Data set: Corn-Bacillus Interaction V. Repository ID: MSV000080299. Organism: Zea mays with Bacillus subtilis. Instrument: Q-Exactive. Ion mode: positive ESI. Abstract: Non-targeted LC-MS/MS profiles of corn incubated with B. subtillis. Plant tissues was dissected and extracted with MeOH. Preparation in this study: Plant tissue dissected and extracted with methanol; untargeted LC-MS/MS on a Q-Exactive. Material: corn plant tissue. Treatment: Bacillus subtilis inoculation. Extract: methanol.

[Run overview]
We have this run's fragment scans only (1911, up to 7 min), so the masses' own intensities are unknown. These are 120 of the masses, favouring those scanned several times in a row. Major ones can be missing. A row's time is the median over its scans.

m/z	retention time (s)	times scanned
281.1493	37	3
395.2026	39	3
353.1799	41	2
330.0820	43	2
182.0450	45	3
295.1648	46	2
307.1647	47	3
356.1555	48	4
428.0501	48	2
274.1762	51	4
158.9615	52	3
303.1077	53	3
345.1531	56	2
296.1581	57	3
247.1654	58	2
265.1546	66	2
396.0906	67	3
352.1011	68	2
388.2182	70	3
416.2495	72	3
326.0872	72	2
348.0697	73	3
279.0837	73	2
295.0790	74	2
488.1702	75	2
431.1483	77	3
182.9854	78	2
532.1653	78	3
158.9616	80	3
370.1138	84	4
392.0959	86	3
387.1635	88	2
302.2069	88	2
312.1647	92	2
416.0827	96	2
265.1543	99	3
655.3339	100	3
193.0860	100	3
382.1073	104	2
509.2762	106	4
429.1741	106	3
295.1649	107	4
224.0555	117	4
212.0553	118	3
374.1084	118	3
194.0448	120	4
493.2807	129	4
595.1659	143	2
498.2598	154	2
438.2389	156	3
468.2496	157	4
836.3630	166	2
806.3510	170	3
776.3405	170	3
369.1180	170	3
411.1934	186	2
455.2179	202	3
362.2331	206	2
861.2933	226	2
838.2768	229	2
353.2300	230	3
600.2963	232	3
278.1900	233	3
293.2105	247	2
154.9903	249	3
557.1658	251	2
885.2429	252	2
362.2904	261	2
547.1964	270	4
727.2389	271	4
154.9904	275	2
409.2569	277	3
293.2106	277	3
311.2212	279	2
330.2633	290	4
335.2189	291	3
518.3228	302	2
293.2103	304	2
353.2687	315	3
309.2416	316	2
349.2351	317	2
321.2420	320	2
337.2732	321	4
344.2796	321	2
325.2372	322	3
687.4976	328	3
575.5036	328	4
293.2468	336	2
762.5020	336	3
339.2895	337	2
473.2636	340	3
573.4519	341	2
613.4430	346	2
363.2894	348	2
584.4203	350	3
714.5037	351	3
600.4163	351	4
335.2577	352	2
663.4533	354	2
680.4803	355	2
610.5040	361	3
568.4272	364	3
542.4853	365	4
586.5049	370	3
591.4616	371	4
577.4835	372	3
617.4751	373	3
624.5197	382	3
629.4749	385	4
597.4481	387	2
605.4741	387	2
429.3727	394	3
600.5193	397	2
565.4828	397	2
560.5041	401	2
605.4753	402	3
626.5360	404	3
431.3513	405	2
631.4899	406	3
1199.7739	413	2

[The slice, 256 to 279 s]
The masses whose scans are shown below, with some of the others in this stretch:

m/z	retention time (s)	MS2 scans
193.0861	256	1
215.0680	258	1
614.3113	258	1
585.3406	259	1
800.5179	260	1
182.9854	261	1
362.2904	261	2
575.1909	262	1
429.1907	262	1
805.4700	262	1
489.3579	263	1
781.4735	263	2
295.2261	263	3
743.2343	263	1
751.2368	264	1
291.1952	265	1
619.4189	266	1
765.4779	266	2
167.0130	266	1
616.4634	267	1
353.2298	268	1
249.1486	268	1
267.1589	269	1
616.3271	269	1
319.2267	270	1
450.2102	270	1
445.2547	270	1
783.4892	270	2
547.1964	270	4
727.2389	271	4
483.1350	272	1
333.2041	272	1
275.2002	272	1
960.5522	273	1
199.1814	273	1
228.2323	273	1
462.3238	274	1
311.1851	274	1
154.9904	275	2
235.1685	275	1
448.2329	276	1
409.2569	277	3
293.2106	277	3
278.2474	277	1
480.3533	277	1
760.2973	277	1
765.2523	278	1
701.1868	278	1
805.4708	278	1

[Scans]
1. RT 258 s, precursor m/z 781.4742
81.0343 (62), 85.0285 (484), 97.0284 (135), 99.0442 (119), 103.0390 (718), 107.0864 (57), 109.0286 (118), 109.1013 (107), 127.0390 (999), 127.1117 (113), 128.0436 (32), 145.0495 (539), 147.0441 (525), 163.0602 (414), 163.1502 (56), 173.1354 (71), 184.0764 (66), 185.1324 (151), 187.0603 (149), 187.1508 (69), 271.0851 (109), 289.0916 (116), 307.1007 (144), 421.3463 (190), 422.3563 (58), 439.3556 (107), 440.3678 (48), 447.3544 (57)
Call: Small ions: 109.1013 C8H13+, 107.0864 C8H11+, 103.0390 C4H7O3+, 85.0285 C4H5O2+, 81.0343 C5H5O+.

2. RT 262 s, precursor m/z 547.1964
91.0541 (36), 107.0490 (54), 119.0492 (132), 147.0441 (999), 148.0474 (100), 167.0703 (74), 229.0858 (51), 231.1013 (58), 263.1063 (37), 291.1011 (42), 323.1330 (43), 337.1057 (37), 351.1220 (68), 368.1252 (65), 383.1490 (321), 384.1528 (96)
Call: Ion C31H31O9+, likely [M+H]+ of C31H30O9; structure open.
Peak assignments:
  383.1490 = C22H23O6+ (C9H8O3 lost)
  351.1220 = C21H19O5+ (C10H12O4 lost)
  291.1011 = C19H15O3+
  231.1013 = C14H15O3+
  229.0858 = C14H13O3+
  167.0703 = C9H11O3+
  147.0441 = C9H7O2+
  119.0492 = C8H7O+
  107.0490 = C7H7O+

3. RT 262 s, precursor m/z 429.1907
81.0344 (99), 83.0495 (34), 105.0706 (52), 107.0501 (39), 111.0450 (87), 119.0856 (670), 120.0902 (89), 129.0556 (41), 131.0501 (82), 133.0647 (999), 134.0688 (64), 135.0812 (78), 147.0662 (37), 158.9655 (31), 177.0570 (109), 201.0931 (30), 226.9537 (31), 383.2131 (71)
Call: Ion formula probably C24H29O7+.
Peak assignments:
  135.0812 = C9H11O+
  133.0647 = C9H9O+
  131.0501 = C9H7O+
  129.0556 = C6H9O3+
  119.0856 = C9H11+
  111.0450 = C6H7O2+
  105.0706 = C8H9+
  81.0344 = C5H5O+

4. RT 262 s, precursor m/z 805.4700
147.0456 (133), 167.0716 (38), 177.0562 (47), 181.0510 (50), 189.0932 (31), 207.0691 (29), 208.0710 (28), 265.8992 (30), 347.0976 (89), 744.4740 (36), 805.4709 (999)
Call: The ion is C42H70NaO13+. Another ion of the same compound would help confirm this.

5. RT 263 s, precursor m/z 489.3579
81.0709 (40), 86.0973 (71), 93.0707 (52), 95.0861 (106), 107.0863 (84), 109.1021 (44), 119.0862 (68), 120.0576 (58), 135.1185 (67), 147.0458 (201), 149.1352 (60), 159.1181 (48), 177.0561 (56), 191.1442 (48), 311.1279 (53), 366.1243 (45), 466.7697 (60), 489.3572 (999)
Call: Small ions: 119.0862 C9H11+, 109.1021 C8H13+, 107.0863 C8H11+, 95.0861 C7H11+, 93.0707 C7H9+, 86.0973 C5H12N+, 81.0709 C6H9+.

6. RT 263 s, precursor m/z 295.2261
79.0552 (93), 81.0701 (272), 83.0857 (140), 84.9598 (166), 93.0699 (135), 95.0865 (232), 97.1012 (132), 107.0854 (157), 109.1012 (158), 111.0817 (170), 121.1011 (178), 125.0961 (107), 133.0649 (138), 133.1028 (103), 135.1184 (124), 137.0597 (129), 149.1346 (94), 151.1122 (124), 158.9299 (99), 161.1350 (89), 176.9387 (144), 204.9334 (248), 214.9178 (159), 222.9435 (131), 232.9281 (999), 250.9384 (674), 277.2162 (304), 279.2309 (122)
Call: Ion formula probably C18H31O3+. Much of the strong signal is not assigned to this ion.

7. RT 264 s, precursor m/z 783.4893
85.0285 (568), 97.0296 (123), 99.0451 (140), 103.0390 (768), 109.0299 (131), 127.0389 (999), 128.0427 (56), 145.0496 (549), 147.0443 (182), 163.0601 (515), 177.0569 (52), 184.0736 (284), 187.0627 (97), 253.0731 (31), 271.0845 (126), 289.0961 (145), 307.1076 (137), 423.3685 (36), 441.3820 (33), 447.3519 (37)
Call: Ion formula probably C42H71O13+. Another ion of the same compound would help confirm this.
Peak assignments:
  163.0601 = C6H11O5+
  147.0443 = C9H7O2+
  145.0496 = C6H9O4+
  127.0389 = C6H7O3+
  103.0390 = C4H7O3+
  99.0451 = C5H7O2+
  97.0296 = C5H5O2+
  85.0285 = C4H5O2+

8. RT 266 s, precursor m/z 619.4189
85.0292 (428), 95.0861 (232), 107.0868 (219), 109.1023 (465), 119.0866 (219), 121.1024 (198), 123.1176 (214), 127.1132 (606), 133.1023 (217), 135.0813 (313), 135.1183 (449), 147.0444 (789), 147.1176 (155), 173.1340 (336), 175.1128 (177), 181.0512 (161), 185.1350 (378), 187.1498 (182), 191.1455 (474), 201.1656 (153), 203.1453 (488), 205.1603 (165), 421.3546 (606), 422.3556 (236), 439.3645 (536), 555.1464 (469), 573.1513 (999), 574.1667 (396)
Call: Small ions: 147.1176 C11H15+, 135.0813 C9H11O+, 133.1023 C10H13+, 123.1176 C9H15+, 121.1024 C9H13+, 119.0866 C9H11+, 109.1023 C8H13+, 95.0861 C7H11+, 85.0292 C4H5O2+.

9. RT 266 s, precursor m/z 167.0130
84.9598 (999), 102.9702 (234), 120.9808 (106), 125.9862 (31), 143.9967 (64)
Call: Likely inorganic or metal-containing ion.

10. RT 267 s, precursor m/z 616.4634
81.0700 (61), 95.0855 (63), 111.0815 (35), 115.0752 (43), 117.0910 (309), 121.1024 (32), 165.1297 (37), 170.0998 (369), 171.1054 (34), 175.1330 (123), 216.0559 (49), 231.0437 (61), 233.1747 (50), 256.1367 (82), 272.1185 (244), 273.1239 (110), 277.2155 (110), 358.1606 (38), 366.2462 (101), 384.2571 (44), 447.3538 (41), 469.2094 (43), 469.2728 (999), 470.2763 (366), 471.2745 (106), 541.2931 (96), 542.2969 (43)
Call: Ion formula probably C30H66NO11+. Much of the strong signal is not assigned to this ion.

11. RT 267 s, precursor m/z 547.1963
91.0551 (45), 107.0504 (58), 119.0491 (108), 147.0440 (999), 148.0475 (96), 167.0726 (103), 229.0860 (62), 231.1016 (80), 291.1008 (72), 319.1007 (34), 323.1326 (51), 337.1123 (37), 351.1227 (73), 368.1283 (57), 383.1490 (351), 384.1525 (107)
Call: Ion C31H31O9+, likely [M+H]+ of C31H30O9; structure open.
Peak assignments:
  383.1490 = C22H23O6+ (C9H8O3 lost)
  351.1227 = C21H19O5+ (C10H12O4 lost)
  291.1008 = C19H15O3+
  231.1016 = C14H15O3+
  229.0860 = C14H13O3+
  147.0440 = C9H7O2+
  119.0491 = C8H7O+
  91.0551 = C7H7+

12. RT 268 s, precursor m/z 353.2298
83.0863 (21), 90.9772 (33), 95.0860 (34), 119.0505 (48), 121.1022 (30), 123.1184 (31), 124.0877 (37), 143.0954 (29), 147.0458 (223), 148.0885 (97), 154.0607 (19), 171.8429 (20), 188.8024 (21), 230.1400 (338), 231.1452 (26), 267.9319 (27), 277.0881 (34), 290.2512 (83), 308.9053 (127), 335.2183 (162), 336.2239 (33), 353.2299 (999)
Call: Neutral losses: H2O to 335.2183. Small ions: 121.1022 C9H13+, 95.0860 C7H11+, 83.0863 C6H11+.

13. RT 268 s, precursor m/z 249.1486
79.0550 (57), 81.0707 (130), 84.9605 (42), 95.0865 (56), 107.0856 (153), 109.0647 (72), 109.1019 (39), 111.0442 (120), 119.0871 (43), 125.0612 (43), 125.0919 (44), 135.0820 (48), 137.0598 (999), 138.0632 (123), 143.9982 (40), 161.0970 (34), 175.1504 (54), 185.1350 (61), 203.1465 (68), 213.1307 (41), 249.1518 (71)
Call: Ion C15H21O3+, likely [M+H]+ of C15H20O3; structure open.
Peak assignments:
  137.0598 = C8H9O2+ (C7H12O lost)
  111.0442 = C6H7O2+ (C9H14O lost)
  109.0647 = C7H9O+ (C8H12O2 lost)
  107.0856 = C8H11+ (C7H10O3 lost)
  95.0865 = C7H11+ (C8H10O3 lost)
  81.0707 = C6H9+ (C9H12O3 lost)
  79.0550 = C6H7+ (C9H14O3 lost)

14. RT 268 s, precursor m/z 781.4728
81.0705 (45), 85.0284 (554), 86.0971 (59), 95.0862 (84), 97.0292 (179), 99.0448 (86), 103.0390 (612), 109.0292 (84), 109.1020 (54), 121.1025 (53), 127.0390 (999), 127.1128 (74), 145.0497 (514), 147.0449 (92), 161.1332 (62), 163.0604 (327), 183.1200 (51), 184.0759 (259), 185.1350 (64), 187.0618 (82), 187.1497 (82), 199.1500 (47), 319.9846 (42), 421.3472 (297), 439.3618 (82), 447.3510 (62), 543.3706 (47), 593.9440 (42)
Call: Small ions: 161.1332 C12H17+, 127.1128 C8H15O+, 109.1020 C8H13+, 109.0292 C6H5O2+, 103.0390 C4H7O3+, 99.0448 C5H7O2+, 97.0292 C5H5O2+, 95.0862 C7H11+, 86.0971 C5H12N+, 85.0284 C4H5O2+.

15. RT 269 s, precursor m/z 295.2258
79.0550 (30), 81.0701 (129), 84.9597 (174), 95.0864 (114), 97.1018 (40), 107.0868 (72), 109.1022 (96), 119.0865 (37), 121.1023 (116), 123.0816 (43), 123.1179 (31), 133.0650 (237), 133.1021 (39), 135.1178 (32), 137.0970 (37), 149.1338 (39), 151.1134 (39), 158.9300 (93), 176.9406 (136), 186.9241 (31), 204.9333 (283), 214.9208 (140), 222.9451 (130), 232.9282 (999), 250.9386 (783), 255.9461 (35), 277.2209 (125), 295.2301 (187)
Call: Ion formula probably C18H31O3+. Much of the strong signal is not assigned to this ion.

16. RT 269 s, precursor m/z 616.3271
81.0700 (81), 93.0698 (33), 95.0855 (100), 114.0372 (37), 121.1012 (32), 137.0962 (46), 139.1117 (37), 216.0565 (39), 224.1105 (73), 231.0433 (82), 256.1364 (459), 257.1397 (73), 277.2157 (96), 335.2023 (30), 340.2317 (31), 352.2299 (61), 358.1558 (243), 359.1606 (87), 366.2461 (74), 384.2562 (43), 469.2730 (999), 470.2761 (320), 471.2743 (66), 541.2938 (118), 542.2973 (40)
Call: Neutral losses: C2H5NO2 to 541.2938. Small ions: 95.0855 C7H11+, 81.0700 C6H9+.

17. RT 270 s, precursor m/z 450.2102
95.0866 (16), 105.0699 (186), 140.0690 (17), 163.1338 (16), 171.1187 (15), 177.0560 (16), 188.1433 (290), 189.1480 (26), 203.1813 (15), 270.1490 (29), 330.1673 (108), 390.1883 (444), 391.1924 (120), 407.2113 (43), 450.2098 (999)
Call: Neutral losses: C2H4O2 to 390.1883. Small ions: 105.0699 C8H9+.

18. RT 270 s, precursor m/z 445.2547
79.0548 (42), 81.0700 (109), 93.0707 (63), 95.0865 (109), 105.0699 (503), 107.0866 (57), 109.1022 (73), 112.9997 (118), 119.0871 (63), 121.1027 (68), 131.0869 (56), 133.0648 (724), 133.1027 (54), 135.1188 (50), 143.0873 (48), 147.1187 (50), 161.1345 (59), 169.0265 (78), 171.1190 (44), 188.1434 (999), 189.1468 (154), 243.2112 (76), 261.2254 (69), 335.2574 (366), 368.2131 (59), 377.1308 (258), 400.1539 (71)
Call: Small ions: 109.1022 C8H13+, 107.0866 C8H11+, 105.0699 C8H9+, 95.0865 C7H11+, 93.0707 C7H9+, 81.0700 C6H9+.

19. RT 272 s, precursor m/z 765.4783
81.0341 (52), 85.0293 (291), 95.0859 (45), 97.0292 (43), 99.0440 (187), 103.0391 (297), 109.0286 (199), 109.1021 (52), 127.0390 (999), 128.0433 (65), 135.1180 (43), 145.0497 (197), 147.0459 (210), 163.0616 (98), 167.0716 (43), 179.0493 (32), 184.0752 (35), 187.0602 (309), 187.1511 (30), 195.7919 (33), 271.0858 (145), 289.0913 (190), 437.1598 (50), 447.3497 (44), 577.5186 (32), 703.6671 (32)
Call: Ion C42H69O12+, likely [M+H]+ of C42H68O12; structure open.
Peak assignments:
  447.3497 = C28H47O4+
  289.0913 = C12H17O8+
  187.0602 = C8H11O5+
  145.0497 = C6H9O4+
  135.1180 = C10H15+
  127.0390 = C6H7O3+
  109.1021 = C8H13+
  109.0286 = C6H5O2+
  103.0391 = C4H7O3+
  99.0440 = C5H7O2+
  97.0292 = C5H5O2+
  95.0859 = C7H11+
  85.0293 = C4H5O2+
  81.0341 = C5H5O+

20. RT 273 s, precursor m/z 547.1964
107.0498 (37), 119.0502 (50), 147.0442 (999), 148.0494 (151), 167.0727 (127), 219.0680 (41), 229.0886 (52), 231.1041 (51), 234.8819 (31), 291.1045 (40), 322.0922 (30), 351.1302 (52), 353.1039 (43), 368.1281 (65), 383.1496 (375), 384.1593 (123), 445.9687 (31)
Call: Ion C31H31O9+, likely [M+H]+ of C31H30O9; structure open.
Peak assignments:
  384.1593 = C22H24O6+•
  383.1496 = C22H23O6+ (C9H8O3 lost)
  353.1039 = C20H17O6+ (C11H14O3 lost)
  147.0442 = C9H7O2+
  119.0502 = C8H7O+

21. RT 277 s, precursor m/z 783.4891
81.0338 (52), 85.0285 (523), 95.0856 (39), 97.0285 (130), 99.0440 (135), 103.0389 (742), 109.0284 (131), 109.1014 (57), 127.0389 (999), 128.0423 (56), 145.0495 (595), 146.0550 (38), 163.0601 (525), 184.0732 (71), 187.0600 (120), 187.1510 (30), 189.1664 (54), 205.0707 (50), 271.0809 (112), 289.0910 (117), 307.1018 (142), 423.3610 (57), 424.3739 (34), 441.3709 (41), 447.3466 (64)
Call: Small ions: 109.1014 C8H13+, 103.0389 C4H7O3+, 85.0285 C4H5O2+.

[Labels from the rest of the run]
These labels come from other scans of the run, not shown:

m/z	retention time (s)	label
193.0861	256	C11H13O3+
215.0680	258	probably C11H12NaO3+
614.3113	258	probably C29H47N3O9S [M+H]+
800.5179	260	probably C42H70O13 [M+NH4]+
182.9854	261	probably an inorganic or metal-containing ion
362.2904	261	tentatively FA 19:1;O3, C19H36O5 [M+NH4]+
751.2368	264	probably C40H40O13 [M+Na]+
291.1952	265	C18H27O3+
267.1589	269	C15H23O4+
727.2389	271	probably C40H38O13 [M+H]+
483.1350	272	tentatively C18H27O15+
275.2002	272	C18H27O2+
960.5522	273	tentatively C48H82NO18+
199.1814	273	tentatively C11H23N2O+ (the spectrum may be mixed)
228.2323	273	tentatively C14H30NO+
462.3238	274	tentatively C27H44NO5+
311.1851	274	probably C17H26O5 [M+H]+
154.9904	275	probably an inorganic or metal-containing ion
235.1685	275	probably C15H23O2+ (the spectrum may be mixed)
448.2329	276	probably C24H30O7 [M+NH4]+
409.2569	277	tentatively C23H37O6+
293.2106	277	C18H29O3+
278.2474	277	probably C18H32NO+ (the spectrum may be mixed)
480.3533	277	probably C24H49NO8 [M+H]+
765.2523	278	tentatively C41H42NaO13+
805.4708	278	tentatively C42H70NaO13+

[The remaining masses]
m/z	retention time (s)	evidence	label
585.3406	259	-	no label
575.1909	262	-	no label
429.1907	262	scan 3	tentatively C24H29O7+
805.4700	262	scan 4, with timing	probably [M+Na]+ of the molecule that gives 800.5179 (C42H70O13)
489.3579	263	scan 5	no label
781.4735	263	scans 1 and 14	no label
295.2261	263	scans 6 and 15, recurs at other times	tentatively C18H31O3+ (the spectrum may be mixed) (perhaps background, or a peak's tail)
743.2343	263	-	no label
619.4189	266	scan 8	no label
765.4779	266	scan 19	probably C42H68O12 [M+H]+
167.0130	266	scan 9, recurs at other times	probably an inorganic or metal-containing ion (perhaps background, or a peak's tail)
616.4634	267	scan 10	tentatively C30H66NO11+ (the spectrum may be mixed)
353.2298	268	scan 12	no label
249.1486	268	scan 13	probably C15H20O3 [M+H]+
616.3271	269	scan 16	no label
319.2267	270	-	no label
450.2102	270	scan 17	no label
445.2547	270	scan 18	no label
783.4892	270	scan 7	tentatively C42H71O13+
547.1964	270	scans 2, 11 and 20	probably C31H30O9 [M+H]+
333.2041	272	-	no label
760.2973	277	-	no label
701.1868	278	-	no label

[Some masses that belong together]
- At 260 s, 2 masses probably come from one molecule, C42H70O13: 800.5179 [M+NH4]+ and 805.4700 [M+Na]+.